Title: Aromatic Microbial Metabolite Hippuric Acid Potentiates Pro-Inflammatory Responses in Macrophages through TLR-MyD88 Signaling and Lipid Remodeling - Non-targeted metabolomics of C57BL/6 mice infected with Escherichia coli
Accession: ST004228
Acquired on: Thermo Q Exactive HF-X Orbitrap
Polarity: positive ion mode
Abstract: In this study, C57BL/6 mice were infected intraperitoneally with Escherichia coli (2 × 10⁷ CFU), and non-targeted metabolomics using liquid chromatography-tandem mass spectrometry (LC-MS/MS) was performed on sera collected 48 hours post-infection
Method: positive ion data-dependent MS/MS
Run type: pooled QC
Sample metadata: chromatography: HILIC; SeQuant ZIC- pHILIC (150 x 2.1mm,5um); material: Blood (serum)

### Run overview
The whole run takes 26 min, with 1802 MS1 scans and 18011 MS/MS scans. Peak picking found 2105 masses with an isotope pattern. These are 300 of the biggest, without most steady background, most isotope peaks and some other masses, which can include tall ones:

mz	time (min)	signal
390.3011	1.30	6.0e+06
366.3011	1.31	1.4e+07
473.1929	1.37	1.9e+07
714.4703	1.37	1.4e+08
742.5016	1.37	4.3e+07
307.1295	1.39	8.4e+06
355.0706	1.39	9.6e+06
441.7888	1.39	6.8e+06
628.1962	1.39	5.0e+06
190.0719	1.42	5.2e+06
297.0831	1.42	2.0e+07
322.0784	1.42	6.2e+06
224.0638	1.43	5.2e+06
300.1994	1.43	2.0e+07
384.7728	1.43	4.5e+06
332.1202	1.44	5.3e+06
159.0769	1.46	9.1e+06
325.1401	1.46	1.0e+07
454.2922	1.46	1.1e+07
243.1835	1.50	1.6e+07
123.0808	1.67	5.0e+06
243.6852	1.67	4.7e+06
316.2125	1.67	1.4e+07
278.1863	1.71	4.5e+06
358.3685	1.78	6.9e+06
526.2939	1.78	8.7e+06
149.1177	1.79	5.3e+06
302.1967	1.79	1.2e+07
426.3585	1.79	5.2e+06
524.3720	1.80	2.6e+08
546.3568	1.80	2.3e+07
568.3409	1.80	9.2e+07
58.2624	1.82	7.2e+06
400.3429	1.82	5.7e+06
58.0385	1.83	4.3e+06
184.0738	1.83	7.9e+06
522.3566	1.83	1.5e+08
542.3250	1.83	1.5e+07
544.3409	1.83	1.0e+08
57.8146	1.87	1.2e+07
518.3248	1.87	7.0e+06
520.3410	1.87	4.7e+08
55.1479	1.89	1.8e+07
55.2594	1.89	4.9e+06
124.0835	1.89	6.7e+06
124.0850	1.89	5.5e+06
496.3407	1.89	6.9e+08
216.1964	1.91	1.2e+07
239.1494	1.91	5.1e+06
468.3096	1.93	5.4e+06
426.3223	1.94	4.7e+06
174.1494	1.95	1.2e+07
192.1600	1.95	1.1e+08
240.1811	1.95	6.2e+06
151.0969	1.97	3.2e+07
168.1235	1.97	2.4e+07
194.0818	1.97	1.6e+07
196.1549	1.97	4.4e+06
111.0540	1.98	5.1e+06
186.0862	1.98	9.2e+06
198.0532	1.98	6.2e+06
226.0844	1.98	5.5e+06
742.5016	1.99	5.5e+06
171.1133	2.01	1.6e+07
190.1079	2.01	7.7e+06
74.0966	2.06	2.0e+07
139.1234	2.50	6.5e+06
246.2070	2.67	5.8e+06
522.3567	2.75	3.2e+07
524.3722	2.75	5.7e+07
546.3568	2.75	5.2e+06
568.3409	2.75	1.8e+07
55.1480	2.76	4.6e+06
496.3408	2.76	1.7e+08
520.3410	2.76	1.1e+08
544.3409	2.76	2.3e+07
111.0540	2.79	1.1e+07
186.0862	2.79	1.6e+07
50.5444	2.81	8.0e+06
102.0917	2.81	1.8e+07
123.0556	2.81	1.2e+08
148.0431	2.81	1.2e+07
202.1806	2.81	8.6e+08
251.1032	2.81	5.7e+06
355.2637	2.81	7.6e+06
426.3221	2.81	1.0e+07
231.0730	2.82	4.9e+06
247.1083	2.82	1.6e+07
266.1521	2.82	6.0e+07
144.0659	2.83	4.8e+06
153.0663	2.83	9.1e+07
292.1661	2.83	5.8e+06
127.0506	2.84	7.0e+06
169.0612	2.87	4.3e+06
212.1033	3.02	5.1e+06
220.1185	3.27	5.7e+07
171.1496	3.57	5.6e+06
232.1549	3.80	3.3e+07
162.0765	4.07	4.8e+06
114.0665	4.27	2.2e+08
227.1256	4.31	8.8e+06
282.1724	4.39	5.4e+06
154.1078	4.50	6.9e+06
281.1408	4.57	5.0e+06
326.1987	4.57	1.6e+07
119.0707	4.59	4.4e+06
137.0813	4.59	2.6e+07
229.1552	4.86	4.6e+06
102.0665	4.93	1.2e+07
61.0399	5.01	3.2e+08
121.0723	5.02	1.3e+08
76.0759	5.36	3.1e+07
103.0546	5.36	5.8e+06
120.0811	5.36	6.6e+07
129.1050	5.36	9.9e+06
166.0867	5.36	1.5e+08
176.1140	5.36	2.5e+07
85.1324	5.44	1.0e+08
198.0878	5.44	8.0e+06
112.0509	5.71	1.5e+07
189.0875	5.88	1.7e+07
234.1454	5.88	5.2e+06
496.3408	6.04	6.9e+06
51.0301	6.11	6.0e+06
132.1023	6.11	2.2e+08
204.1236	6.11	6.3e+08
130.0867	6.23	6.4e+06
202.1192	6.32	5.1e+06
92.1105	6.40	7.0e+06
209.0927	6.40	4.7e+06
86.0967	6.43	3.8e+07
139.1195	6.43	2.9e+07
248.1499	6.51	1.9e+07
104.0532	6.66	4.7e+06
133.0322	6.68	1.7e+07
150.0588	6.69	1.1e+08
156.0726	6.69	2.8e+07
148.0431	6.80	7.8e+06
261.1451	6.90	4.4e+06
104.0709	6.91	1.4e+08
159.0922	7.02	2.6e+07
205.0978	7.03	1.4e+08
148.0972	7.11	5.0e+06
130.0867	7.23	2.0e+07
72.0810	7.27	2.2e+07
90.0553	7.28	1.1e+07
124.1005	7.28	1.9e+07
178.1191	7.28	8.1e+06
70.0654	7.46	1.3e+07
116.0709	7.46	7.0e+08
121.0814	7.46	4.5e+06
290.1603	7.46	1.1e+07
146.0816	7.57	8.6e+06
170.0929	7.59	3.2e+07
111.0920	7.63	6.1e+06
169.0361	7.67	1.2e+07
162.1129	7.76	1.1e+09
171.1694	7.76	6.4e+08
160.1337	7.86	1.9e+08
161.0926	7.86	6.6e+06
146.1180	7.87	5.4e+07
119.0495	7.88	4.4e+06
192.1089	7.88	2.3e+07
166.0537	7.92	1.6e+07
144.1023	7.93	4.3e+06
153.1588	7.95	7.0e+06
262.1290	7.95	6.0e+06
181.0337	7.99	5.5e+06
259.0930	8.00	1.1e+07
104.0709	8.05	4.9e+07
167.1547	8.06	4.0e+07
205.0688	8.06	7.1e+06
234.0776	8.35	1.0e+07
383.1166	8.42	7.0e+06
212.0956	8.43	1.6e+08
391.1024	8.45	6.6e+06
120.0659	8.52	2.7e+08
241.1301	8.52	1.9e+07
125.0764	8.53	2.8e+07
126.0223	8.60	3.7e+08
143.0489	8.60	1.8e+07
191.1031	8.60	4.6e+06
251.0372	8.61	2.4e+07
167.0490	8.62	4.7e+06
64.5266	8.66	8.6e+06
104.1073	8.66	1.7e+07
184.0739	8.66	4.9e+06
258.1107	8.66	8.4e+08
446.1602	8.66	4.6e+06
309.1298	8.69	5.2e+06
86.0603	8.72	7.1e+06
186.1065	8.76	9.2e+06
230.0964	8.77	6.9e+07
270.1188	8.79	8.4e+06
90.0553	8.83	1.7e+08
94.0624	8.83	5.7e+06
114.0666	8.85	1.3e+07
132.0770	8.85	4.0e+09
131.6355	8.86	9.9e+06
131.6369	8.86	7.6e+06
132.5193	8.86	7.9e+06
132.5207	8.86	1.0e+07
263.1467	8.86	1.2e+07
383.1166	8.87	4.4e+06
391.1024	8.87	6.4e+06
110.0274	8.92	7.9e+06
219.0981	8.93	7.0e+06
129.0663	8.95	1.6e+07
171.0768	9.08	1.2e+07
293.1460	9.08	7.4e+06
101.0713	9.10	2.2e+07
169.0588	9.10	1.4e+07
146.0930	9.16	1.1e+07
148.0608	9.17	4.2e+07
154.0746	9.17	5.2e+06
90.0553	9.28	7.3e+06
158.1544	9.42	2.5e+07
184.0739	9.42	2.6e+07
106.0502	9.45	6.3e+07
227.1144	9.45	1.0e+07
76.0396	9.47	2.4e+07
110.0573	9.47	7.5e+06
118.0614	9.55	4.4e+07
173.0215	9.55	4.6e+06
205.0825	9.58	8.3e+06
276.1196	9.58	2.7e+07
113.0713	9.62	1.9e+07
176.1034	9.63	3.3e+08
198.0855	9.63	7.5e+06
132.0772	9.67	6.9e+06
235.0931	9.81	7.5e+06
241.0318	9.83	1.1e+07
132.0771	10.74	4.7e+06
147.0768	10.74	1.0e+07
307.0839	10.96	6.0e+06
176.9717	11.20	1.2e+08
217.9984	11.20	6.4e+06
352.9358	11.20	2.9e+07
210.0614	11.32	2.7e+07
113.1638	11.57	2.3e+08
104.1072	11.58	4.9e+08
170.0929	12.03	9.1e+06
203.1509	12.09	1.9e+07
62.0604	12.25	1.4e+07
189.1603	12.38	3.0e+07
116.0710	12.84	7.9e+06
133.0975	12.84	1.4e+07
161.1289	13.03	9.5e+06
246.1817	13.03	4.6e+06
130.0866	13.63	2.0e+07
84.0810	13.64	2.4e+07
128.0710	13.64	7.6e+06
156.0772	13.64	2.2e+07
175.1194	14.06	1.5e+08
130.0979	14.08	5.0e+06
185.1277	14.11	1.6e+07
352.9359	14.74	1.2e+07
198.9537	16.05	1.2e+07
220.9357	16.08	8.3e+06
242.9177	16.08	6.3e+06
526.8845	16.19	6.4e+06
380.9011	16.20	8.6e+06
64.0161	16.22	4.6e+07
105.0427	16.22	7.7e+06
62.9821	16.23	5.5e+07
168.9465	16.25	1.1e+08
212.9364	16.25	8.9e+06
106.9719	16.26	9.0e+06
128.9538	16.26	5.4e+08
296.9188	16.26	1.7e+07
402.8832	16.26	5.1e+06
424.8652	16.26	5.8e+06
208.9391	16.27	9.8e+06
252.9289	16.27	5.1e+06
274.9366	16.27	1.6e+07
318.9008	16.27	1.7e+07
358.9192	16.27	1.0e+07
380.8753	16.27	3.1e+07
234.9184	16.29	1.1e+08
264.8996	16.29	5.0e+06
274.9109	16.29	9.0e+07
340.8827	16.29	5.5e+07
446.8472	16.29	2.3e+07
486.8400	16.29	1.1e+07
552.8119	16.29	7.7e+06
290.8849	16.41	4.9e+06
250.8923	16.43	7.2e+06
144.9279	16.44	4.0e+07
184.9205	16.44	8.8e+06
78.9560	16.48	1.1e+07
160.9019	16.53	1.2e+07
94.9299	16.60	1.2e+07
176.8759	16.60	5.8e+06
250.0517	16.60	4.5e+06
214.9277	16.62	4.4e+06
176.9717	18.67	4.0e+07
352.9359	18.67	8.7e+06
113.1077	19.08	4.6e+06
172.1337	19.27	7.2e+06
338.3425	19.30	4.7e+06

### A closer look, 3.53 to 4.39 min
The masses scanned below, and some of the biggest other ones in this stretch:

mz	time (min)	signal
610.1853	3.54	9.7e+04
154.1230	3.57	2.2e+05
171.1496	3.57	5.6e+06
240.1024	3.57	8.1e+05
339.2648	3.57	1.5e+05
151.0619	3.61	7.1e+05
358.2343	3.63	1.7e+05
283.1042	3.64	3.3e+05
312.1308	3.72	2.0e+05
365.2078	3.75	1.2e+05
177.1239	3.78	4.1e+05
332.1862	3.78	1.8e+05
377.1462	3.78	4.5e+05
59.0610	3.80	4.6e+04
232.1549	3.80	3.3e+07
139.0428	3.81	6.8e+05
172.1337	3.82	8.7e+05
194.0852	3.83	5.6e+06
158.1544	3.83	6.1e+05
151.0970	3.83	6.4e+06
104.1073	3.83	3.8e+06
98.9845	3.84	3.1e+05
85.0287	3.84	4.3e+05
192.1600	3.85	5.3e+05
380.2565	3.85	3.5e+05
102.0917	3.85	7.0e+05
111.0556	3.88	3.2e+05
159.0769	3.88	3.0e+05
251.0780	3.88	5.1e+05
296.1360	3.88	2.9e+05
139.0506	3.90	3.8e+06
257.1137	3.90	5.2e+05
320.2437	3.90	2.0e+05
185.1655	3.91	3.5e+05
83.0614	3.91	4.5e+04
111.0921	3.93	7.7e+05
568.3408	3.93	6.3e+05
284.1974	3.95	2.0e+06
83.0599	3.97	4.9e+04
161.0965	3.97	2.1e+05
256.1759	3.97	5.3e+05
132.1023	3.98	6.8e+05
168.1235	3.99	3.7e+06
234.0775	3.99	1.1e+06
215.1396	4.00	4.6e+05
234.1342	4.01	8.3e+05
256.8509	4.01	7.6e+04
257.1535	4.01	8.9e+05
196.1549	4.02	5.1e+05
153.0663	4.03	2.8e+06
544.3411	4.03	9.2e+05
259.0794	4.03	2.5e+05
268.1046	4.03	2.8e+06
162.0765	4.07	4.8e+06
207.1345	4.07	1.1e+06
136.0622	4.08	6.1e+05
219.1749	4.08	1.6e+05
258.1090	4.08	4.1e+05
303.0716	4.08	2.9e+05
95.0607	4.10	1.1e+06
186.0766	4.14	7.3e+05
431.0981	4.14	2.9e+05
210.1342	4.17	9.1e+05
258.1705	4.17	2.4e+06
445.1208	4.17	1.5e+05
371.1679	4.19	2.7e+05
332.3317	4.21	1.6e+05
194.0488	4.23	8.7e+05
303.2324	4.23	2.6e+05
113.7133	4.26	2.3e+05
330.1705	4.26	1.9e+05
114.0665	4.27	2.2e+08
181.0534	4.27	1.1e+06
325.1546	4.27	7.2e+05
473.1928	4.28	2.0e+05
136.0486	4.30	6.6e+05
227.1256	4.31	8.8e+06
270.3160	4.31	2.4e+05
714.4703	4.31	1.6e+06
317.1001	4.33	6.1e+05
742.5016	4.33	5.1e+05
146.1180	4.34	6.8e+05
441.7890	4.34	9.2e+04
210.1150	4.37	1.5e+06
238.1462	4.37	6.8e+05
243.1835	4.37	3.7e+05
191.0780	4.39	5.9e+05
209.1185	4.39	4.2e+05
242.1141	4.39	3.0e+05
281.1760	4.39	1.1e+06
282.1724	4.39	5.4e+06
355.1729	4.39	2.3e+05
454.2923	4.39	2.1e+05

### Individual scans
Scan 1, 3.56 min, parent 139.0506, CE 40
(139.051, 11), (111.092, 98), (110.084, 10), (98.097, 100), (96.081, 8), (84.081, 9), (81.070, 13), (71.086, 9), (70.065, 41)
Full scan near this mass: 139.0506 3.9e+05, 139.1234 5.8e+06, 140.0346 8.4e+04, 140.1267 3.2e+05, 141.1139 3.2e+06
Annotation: Best ion formula, uncertain: C6H7N2O2+. This spectrum alone may not be enough to confirm it. The spectrum may be mixed.

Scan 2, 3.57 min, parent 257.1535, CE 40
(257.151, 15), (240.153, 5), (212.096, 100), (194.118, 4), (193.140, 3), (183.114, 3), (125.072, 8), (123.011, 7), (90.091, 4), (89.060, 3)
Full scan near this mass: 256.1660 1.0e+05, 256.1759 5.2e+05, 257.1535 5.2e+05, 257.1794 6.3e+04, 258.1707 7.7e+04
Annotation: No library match. No formula scored well. Neutral losses: C2H7N to 212.096.

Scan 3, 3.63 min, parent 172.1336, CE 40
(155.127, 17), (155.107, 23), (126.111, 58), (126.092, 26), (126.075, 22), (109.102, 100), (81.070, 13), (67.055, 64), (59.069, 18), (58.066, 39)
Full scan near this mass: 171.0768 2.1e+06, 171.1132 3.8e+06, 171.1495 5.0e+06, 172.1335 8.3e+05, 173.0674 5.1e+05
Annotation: The ion is C9H18NO2+. A better scan would help confirm this. The spectrum may be mixed.
Peak formulas, by exact mass:
  58.066 C3H8N+
  67.055 C5H7+
  81.070 C6H9+ (loss of C3H9NO2)
  109.102 C8H13+ (loss of CH5NO2)
  126.092 C7H12NO+ (loss of C2H6O)
  155.107 C9H15O2+ (loss of NH3)

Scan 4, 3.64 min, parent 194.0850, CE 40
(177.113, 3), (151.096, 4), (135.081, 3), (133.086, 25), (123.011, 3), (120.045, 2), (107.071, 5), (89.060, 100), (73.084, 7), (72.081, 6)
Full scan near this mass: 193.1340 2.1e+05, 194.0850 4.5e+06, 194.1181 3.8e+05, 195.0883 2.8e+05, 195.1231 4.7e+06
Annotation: The ion is C7H16NO3S+.
Peak formulas, by exact mass:
  72.081 C4H10N+
  89.060 C4H9O2+
  107.071 C4H11O3+ (loss of C3H5NS)
  133.086 C6H13O3+ (loss of CH3NS)

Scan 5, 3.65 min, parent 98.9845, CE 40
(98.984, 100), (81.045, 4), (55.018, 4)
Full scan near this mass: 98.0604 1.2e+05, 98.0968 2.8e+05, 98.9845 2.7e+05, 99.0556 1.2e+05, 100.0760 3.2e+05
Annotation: The ion is H4O4P+. May be an in-source fragment. The spectrum may be mixed.

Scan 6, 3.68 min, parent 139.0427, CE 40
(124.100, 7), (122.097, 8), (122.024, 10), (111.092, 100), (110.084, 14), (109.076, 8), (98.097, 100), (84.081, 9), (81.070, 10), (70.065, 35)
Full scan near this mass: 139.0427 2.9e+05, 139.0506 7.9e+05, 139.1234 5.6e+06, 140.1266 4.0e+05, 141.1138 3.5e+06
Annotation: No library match. No formula scored well. The spectrum may be mixed.

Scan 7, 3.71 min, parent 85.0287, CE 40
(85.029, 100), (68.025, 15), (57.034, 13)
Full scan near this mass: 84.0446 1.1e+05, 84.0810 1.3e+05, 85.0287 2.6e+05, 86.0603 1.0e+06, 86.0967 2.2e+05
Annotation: The ion is C4H5O2+. May be an in-source fragment.

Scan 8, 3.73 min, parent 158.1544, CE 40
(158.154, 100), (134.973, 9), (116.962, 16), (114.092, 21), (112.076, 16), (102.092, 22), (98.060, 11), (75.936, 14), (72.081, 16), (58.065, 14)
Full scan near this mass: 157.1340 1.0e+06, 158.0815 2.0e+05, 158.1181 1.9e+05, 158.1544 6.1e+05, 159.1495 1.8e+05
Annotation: C9H20NO+; most likely C9H19NO as [M+H]+. No structure assigned. The spectrum may be mixed.
Peak formulas, by exact mass:
  58.065 C3H8N+
  72.081 C4H10N+ (loss of C5H10O)
  102.092 C5H12NO+ (loss of C4H8)
  114.092 C6H12NO+ (loss of C3H8)
  158.154 precursor

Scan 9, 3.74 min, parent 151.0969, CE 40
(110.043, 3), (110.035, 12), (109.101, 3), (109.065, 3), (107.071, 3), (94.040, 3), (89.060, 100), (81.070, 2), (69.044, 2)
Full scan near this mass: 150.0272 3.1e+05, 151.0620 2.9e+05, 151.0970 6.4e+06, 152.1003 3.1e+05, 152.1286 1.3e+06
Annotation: [M+H]+ of C6H14O4; a weak lead is Triethylene glycol, OCCOCCOCCO or something close to it.
Possible structures for C6H14O4 [M+H]+ (probability):
  47% Triethylene glycol, OCCOCCOCCO
  53% none of these
Peak formulas, by exact mass:
  89.060 C4H9O2+ (loss of C2H6O2)

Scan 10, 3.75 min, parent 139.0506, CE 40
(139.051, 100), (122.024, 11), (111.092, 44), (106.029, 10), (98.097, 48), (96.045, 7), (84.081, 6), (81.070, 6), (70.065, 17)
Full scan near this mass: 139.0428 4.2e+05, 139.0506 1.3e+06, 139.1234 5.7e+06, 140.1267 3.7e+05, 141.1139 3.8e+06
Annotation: C6H7N2O2+; most likely C6H6N2O2 as [M+H]+. No structure assigned. The spectrum may be mixed.

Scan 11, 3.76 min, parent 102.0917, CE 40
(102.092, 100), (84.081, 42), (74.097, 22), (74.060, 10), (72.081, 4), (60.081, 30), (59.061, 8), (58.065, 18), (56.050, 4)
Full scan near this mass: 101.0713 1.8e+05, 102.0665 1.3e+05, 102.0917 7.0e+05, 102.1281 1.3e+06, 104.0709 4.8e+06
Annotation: The ion is C5H12NO+.
Peak formulas, by exact mass:
  56.050 C3H6N+ (loss of C2H6O)
  58.065 C3H8N+ (loss of C2H4O)
  60.081 C3H10N+ (loss of C2H2O)
  72.081 C4H10N+ (loss of CH2O)
  74.060 C3H8NO+ (loss of C2H4)
  74.097 C4H12N+ (loss of CO)
  84.081 C5H10N+ (loss of H2O)
  102.092 precursor

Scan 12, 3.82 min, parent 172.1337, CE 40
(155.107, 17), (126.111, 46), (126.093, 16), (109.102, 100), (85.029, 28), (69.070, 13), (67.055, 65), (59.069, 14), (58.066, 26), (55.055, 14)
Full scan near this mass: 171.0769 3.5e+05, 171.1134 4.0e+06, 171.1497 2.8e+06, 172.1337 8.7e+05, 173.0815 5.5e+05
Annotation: The ion is C9H18NO2+.
Peak formulas, by exact mass:
  55.055 C4H7+
  67.055 C5H7+
  69.070 C5H9+
  85.029 C4H5O2+ (loss of C5H13N)
  109.102 C8H13+ (loss of CH5NO2)
  155.107 C9H15O2+ (loss of NH3)

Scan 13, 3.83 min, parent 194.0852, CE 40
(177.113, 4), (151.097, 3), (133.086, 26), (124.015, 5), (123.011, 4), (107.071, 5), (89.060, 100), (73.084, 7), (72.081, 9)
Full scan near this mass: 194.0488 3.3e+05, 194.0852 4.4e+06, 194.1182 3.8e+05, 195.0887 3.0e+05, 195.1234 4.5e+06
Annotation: The ion is C7H16NO3S+.
Peak formulas, by exact mass:
  72.081 C4H10N+
  89.060 C4H9O2+
  107.071 C4H11O3+ (loss of C3H5NS)
  123.011 C3H7O3S+ (loss of C4H9N)
  133.086 C6H13O3+ (loss of CH3NS)

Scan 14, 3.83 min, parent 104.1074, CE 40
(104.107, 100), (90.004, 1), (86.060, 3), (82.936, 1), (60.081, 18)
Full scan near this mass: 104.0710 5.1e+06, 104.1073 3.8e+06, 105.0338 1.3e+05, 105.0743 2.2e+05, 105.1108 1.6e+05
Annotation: The ion is C5H14NO+. May be an in-source fragment.
Peak formulas, by exact mass:
  60.081 C3H10N+ (loss of C2H4O)
  104.107 precursor

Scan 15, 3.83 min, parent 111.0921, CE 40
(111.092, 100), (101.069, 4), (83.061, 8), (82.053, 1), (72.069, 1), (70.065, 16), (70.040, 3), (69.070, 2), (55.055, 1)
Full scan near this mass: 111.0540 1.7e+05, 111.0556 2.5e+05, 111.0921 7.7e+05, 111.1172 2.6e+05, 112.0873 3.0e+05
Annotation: The ion is C6H11N2+.
Peak formulas, by exact mass:
  55.055 C4H7+ (loss of C2H4N2)
  69.070 C5H9+ (loss of CH2N2)
  70.065 C4H8N+ (loss of C2H3N)
  83.061 C4H7N2+ (loss of C2H4)
  111.092 precursor

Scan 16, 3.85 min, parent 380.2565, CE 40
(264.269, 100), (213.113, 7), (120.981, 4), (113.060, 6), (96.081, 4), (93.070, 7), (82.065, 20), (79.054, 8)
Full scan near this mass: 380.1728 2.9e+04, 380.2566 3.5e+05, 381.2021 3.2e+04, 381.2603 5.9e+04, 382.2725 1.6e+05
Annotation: [M+H]+ of SPBP 18:1;O2, C18H38NO5P; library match, given at the level the spectrum supports.
Peak formulas, by exact mass:
  79.054 C6H7+
  82.065 C5H8N+
  93.070 C7H9+
  96.081 C6H10N+

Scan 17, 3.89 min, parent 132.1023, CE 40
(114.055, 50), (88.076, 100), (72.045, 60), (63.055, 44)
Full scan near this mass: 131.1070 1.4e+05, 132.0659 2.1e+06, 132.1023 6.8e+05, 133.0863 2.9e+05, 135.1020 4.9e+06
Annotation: The ion is C6H14NO2+.
Peak formulas, by exact mass:
  72.045 C3H6NO+ (loss of C3H8O)
  88.076 C4H10NO+ (loss of C2H4O)

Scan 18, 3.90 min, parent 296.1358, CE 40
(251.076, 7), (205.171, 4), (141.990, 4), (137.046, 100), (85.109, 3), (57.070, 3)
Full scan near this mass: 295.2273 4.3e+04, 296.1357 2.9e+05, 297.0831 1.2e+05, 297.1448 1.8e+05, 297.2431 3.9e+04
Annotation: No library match. Candidate ion formulas, none certain: C12H18N5O4+ 0.51. The first would be C12H17N5O4 as [M+H]+. Fragments with one fitting formula: 137.046 C5H5N4O+.

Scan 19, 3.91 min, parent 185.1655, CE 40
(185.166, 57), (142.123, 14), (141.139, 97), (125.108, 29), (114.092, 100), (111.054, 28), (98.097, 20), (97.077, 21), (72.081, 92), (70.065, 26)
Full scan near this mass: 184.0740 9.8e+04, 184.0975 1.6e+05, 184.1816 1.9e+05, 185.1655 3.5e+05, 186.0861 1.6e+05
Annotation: The ion is C10H21N2O+.
Peak formulas, by exact mass:
  70.065 C4H8N+
  72.081 C4H10N+
  97.077 C5H9N2+ (loss of C5H12O)
  98.097 C6H12N+ (loss of C4H9NO)
  114.092 C6H12NO+ (loss of C4H9N)
  125.108 C7H13N2+ (loss of C3H8O)
  141.139 C8H17N2+ (loss of C2H4O)
  142.123 C8H16NO+ (loss of C2H5N)
  185.166 precursor

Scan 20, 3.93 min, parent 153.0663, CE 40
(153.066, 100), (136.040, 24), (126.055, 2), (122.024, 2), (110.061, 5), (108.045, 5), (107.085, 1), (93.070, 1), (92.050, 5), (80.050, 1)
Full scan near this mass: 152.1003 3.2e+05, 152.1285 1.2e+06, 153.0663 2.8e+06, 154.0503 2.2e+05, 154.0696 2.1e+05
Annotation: C7H8N2O2, seen as [M+H]+; assigned to N1-Methyl-2-pyridone-5-carboxamide, Cn1cc(C(N)=O)ccc1=O. Class: Pyridines and derivatives.
Possible structures for C7H8N2O2 [M+H]+ (probability):
  95% N1-Methyl-2-pyridone-5-carboxamide, Cn1cc(C(N)=O)ccc1=O
  5% none of these
Peak formulas, by exact mass:
  92.050 C6H6N+ (loss of CH3NO2)
  108.045 C6H6NO+ (loss of CH3NO)
  110.061 C6H8NO+ (loss of HNCO)
  122.024 C6H4NO2+ (loss of CH5N)
  126.055 C6H8NO2+ (loss of HCN)
  136.040 C7H6NO2+ (loss of NH3)
  153.066 precursor

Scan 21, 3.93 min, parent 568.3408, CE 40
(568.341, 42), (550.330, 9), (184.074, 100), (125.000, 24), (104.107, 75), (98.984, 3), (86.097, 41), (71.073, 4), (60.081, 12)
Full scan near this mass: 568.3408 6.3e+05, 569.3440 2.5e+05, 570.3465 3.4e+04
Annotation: LPC 22:6, C30H50NO7P, [M+H]+; lysophosphatidylcholine by its class-specific fragments. The chain is known only by its carbons and double bonds.
Peak formulas, by exact mass:
  60.081 C3H10N+
  86.097 C5H12N+
  104.107 C5H14NO+
  125.000 C2H6O4P+
  184.074 C5H15NO4P+
  550.330 C30H49NO6P+ (loss of H2O)
  568.341 precursor

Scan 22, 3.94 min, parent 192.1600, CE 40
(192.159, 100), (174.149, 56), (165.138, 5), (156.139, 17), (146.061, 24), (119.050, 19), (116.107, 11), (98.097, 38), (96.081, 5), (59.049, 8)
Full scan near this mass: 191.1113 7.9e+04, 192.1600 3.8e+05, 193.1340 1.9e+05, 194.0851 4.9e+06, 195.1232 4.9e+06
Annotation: C9H22NO3+; most likely C9H21NO3 as [M+H]+. No structure assigned.
Possible structures for C9H21NO3 [M+H]+ (probability):
  29% Triisopropanolamine, CC(O)CN(CC(C)O)CC(C)O
  71% none of these
Peak formulas, by exact mass:
  59.049 C3H7O+
  96.081 C6H10N+
  98.097 C6H12N+
  116.107 C6H14NO+ (loss of C3H8O2)
  156.139 C9H18NO+ (loss of 2 H2O)
  174.149 C9H20NO2+ (loss of H2O)
  192.159 precursor

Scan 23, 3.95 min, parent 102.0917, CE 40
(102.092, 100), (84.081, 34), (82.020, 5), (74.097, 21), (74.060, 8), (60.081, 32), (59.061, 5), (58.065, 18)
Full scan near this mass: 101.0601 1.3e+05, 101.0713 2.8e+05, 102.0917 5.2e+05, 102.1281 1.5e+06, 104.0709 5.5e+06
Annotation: The ion is C5H12NO+.
Peak formulas, by exact mass:
  58.065 C3H8N+ (loss of C2H4O)
  60.081 C3H10N+ (loss of C2H2O)
  74.060 C3H8NO+ (loss of C2H4)
  74.097 C4H12N+ (loss of CO)
  84.081 C5H10N+ (loss of H2O)
  102.092 precursor

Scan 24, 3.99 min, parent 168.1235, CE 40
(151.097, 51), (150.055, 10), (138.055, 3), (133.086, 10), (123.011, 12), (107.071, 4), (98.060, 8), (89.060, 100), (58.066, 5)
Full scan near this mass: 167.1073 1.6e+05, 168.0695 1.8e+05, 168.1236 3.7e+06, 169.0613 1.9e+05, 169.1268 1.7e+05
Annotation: [M+NH4]+ of C6H14O4; a weak lead is Triethylene glycol, OCCOCCOCCO or something close to it.
Possible structures for C6H14O4 [M+NH4]+ (probability):
  49% Triethylene glycol, OCCOCCOCCO
  51% none of these
Peak formulas, by exact mass:
  89.060 C4H9O2+
  133.086 C6H13O3+ (loss of H2O + NH3)
  151.097 C6H15O4+ (loss of NH3)

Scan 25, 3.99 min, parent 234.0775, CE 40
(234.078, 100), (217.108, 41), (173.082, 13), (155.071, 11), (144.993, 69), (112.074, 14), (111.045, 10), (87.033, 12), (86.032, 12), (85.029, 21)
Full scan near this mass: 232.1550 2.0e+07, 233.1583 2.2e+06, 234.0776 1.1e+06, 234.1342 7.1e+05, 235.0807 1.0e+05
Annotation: [M+Na]+ of C7H17NO4S; best candidate, uncertain: C[N+](C)(CCO)CCCS(=O)(=O)[O-]. Class: Organic sulfonic acids and derivatives.
Possible structures for C7H17NO4S [M+Na]+ (probability):
  53% C[N+](C)(CCO)CCCS(=O)(=O)[O-]
  47% none of these
Peak formulas, by exact mass:
  85.029 C4H5O2+
  111.045 C6H7O2+
  112.074 C4H11NNaO+
  144.993 C3H6NaO3S+ (loss of C4H11NO)
  234.078 precursor

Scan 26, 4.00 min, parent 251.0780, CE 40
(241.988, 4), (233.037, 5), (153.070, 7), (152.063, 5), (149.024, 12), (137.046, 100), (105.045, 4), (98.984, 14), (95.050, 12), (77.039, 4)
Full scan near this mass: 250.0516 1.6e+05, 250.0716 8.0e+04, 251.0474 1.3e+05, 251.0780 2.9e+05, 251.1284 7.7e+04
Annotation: Best ion formula, uncertain: C10H11N4O4+. The spectrum may be mixed.
Possible structures (probability):
  9% Inosine, O=c1nc[nH]c2c1ncn2C1OC(CO)C(O)C1O as [M+H-H2O]+
  5% 3-hydroxy-5-(6-oxo-1H-purin-9-yl)oxolane-2-carbaldehyde, O=CC1OC(n2cnc3c(O)ncnc32)CC1O as [M+H]+ (in silico)
  4% O=c1[nH]cnc2c1ncn2C1OC(CO)=CC1O as [M+H]+
  82% none of these
Peak formulas, by exact mass:
  95.050 C6H7O+
  105.045 C6H5N2+
  137.046 C5H5N4O+
  149.024 C8H5O3+

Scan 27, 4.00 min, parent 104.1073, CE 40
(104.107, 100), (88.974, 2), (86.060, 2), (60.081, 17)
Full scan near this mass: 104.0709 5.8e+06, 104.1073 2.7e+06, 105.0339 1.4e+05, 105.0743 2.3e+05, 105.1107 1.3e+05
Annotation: The ion is C5H14NO+. May be an in-source fragment.
Peak formulas, by exact mass:
  60.081 C3H10N+ (loss of C2H4O)
  104.107 precursor

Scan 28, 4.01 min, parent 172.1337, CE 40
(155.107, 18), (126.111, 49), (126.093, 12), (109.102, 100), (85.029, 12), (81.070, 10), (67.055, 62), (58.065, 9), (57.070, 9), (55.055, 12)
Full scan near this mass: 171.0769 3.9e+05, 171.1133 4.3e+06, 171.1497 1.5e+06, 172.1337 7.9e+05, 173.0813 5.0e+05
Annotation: The ion is C9H18NO2+.
Peak formulas, by exact mass:
  55.055 C4H7+
  57.070 C4H9+
  67.055 C5H7+
  81.070 C6H9+ (loss of C3H9NO2)
  85.029 C4H5O2+ (loss of C5H13N)
  109.102 C8H13+ (loss of CH5NO2)
  155.107 C9H15O2+ (loss of NH3)

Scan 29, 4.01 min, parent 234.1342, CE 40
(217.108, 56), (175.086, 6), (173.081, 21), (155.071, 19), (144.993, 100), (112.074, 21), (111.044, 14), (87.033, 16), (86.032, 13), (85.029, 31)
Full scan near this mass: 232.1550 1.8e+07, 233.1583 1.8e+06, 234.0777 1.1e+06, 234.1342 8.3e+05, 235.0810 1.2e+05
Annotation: The ion is C10H20NO5+. The spectrum may be mixed.
Peak formulas, by exact mass:
  85.029 C4H5O2+
  111.044 C6H7O2+
  155.071 C8H11O3+
  173.081 C8H13O4+ (loss of C2H7NO)
  217.108 C10H17O5+ (loss of NH3)

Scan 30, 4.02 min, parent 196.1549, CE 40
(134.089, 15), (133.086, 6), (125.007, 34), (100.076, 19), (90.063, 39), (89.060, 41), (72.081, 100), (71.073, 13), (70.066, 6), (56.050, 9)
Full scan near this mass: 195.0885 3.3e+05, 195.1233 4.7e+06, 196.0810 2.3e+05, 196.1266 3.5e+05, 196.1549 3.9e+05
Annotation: Best ion formula, uncertain: C8H22NO4+. This spectrum alone may not be enough to confirm it. The spectrum may be mixed.
Peak formulas, by exact mass:
  89.060 C4H9O2+
  133.086 C6H13O3+

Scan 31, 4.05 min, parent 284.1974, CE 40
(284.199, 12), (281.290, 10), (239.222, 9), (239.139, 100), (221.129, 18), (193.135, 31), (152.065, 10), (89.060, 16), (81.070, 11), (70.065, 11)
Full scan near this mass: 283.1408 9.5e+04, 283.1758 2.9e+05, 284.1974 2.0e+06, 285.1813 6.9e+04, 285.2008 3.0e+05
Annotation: Best ion formula, uncertain: C14H26N3O3+.
Peak formulas, by exact mass:
  70.065 C4H8N+
  81.070 C6H9+
  193.135 C11H17N2O+ (loss of C3H9NO2)
  221.129 C12H17N2O2+
  239.139 C12H19N2O3+ (loss of C2H7N)
  284.199 precursor

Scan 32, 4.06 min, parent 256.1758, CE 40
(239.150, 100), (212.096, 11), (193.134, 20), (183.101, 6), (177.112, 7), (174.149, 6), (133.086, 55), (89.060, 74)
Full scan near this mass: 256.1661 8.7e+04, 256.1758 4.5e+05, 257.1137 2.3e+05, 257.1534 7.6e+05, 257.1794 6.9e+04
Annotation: Likely pentaethylene glycol, OCCOCCOCCOCCOCCO or a close isomer (C10H22O6, [M+NH4]+). Class: Organooxygen compounds.
Possible structures for C10H22O6 [M+NH4]+ (probability):
  45% pentaethylene glycol, OCCOCCOCCOCCOCCO
  55% none of these
Peak formulas, by exact mass:
  89.060 C4H9O2+
  133.086 C6H13O3+
  174.149 C9H20NO2+
  177.112 C8H17O4+
  239.150 C10H23O6+ (loss of NH3)

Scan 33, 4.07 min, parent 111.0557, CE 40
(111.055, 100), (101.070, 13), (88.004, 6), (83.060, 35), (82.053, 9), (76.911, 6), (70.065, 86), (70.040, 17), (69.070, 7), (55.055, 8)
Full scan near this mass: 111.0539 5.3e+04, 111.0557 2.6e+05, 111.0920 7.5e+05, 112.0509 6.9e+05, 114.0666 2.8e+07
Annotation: C5H7N2O+; most likely C5H6N2O as [M+H]+. No structure assigned. The spectrum may be mixed.

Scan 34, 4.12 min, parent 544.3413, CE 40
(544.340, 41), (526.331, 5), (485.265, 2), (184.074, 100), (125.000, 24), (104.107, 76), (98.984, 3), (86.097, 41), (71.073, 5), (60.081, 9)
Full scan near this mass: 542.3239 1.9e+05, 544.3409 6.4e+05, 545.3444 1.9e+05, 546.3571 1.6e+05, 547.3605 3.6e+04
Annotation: Tentatively the lipid LPC 20:4 (C28H50NO7P, [M+H]+).
Peak formulas, by exact mass:
  60.081 C3H10N+
  86.097 C5H12N+
  104.107 C5H14NO+
  125.000 C2H6O4P+
  184.074 C5H15NO4P+
  526.331 C28H49NO6P+ (loss of H2O)
  544.340 precursor

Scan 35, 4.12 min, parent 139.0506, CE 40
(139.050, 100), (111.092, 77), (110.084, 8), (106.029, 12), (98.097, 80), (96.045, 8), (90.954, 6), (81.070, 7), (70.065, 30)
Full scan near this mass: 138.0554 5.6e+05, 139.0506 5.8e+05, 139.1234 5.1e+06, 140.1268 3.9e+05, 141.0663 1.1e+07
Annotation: C6H7N2O2+; most likely C6H6N2O2 as [M+H]+. No structure assigned. The spectrum may be mixed.

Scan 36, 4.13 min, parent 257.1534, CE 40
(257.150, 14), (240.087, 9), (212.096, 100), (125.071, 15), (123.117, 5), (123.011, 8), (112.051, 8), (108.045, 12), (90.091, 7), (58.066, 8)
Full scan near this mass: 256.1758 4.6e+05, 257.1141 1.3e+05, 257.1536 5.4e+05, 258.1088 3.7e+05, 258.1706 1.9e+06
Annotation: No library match. No formula scored well. Neutral losses: C2H7N to 212.096. Fragments with one fitting formula: 123.117 C9H15+, 90.091 C4H12NO+, 58.066 C3H8N+.

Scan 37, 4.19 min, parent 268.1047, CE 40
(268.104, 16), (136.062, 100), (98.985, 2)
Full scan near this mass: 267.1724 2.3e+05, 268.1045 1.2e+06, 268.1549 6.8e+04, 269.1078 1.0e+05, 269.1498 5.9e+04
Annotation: The ion is C10H14N5O4+.
Possible structures for C10H13N5O4 [M+H]+ (probability):
  13% 2-(hydroxymethyl)-5-(2-imino-1H-purin-9-yl)oxolane-3,4-diol, N=c1nc2c(c[nH]1)ncn2C1OC(CO)C(O)C1O
  6% Adenosine, Nc1ncnc2c1ncn2C1OC(CO)C(O)C1O
  5% 2-(6-aminopurin-9-yl)-5-methoxyoxolane-3,4-diol, COC1OC(n2cnc3c(N)ncnc32)C(O)C1O
  76% none of these
Peak formulas, by exact mass:
  136.062 C5H6N5+
  268.104 precursor

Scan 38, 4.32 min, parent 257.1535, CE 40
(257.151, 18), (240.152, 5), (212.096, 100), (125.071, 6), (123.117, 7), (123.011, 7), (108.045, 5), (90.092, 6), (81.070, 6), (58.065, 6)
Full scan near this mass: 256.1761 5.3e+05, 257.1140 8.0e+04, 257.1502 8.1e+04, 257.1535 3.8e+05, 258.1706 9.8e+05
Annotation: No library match. No formula scored well. Neutral losses: C2H7N to 212.096. Fragments with one fitting formula: 123.117 C9H15+, 90.092 C4H12NO+, 81.070 C6H9+, 58.065 C3H8N+.

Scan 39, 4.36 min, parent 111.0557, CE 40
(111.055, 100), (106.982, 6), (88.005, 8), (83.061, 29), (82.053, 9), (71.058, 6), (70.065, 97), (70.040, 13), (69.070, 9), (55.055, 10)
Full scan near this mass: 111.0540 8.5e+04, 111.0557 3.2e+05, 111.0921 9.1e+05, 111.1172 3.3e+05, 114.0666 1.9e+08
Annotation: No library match. No formula scored well. Neutral losses: CO to 83.061. Fragments with one fitting formula: 83.061 C4H7N2+, 70.040 C2H4N3+, 55.055 C4H7+. The spectrum may be mixed.

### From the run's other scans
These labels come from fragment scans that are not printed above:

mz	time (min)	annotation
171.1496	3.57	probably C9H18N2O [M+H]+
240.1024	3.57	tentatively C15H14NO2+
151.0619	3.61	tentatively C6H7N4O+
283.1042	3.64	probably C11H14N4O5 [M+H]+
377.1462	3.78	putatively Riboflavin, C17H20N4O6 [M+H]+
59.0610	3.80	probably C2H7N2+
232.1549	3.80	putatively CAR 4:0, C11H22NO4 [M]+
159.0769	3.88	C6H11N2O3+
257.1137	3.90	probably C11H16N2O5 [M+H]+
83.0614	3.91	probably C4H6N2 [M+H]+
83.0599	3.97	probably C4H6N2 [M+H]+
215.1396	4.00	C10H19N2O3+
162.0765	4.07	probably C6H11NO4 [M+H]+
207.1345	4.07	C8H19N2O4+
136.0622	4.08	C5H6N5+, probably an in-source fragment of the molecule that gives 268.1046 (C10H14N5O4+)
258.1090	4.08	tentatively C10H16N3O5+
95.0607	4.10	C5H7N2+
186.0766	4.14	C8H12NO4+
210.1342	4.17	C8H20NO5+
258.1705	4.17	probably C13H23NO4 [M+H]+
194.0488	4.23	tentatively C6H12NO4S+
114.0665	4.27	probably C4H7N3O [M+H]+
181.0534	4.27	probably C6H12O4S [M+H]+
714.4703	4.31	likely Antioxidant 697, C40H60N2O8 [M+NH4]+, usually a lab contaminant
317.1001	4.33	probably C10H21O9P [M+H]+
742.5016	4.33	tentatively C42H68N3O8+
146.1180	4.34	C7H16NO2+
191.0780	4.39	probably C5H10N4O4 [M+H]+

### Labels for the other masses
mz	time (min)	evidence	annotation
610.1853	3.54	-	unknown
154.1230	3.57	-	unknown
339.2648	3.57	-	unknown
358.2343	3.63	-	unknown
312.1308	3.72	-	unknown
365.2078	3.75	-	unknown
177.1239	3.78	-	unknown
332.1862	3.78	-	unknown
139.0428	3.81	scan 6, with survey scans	probably an isotope peak of 137.0462
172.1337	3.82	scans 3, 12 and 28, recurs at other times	probably C9H18NO2+ (the spectrum may be mixed) (perhaps background, or a peak's tail)
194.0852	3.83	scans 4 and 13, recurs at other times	C7H16NO3S+ (perhaps background, or a peak's tail)
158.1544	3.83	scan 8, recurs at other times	probably C9H19NO [M+H]+ (the spectrum may be mixed) (perhaps background, or a peak's tail)
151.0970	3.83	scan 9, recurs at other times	tentatively Triethylene glycol or an isomer, C6H14O4 [M+H]+, usually a lab contaminant (perhaps background, or a peak's tail)
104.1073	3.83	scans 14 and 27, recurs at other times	C5H14NO+ (perhaps background, or a peak's tail)
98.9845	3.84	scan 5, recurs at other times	probably H4O4P+ (the spectrum may be mixed) (perhaps background, or a peak's tail)
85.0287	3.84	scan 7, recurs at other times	probably C4H5O2+ (perhaps background, or a peak's tail)
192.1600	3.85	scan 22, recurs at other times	probably C9H21NO3 [M+H]+ (perhaps background, or a peak's tail)
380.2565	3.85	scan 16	putatively SPBP 18:1;O2, C18H38NO5P [M+H]+
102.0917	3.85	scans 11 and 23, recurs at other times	C5H12NO+ (perhaps background, or a peak's tail)
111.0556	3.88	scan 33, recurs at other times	probably C5H6N2O [M+H]+ (the spectrum may be mixed) (perhaps background, or a peak's tail)
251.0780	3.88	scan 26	tentatively C10H11N4O4+ (the spectrum may be mixed)
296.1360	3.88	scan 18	unknown
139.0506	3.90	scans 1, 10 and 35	probably C6H6N2O2 [M+H]+ (the spectrum may be mixed)
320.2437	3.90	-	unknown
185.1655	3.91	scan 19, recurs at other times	C10H21N2O+ (perhaps background, or a peak's tail)
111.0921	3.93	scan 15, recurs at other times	C6H11N2+ (perhaps background, or a peak's tail)
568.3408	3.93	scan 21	LPC 22:6, C30H50NO7P [M+H]+
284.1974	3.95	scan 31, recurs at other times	tentatively C14H26N3O3+ (perhaps background, or a peak's tail)
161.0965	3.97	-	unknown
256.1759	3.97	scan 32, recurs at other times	likely pentaethylene glycol or an isomer, C10H22O6 [M+NH4]+, usually a lab contaminant (perhaps background, or a peak's tail)
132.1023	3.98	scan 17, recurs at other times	C6H14NO2+ (perhaps background, or a peak's tail)
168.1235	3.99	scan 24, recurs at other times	tentatively Triethylene glycol or an isomer, C6H14O4 [M+NH4]+, usually a lab contaminant (perhaps background, or a peak's tail)
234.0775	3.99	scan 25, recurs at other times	tentatively C[N+](C)(CCO)CCCS(=O)(=O)[O-], C7H17NO4S [M+Na]+, usually a lab contaminant (perhaps background, or a peak's tail)
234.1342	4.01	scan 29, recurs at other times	C10H20NO5+ (the spectrum may be mixed) (perhaps background, or a peak's tail)
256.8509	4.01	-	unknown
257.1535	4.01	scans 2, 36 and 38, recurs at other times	unknown (perhaps background, or a peak's tail)
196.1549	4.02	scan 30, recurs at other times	tentatively C8H22NO4+ (the spectrum may be mixed) (perhaps background, or a peak's tail)
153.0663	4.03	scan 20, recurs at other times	N1-Methyl-2-pyridone-5-carboxamide, C7H8N2O2 [M+H]+ (perhaps background, or a peak's tail)
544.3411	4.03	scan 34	tentatively LPC 20:4, C28H50NO7P [M+H]+
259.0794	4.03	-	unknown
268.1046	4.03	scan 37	C10H14N5O4+
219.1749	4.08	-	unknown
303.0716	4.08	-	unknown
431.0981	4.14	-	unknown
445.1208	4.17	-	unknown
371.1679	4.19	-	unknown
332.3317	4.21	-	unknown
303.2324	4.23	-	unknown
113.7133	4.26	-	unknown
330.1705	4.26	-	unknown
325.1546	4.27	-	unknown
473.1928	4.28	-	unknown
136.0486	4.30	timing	probably [M+Na]+ of the molecule that gives 114.0665 (C4H7N3O)
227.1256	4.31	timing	probably [2M+H]+ of the molecule that gives 114.0665 (C4H7N3O)
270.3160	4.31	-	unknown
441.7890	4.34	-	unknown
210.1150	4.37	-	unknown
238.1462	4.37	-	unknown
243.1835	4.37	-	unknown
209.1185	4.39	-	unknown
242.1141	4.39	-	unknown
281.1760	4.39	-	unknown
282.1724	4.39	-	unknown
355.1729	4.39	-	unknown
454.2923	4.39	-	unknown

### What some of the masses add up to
- At 4.27 min, 3 masses probably come from one molecule, C4H7N3O: 114.0665 [M+H]+, 136.0486 [M+Na]+ and 227.1256 [2M+H]+.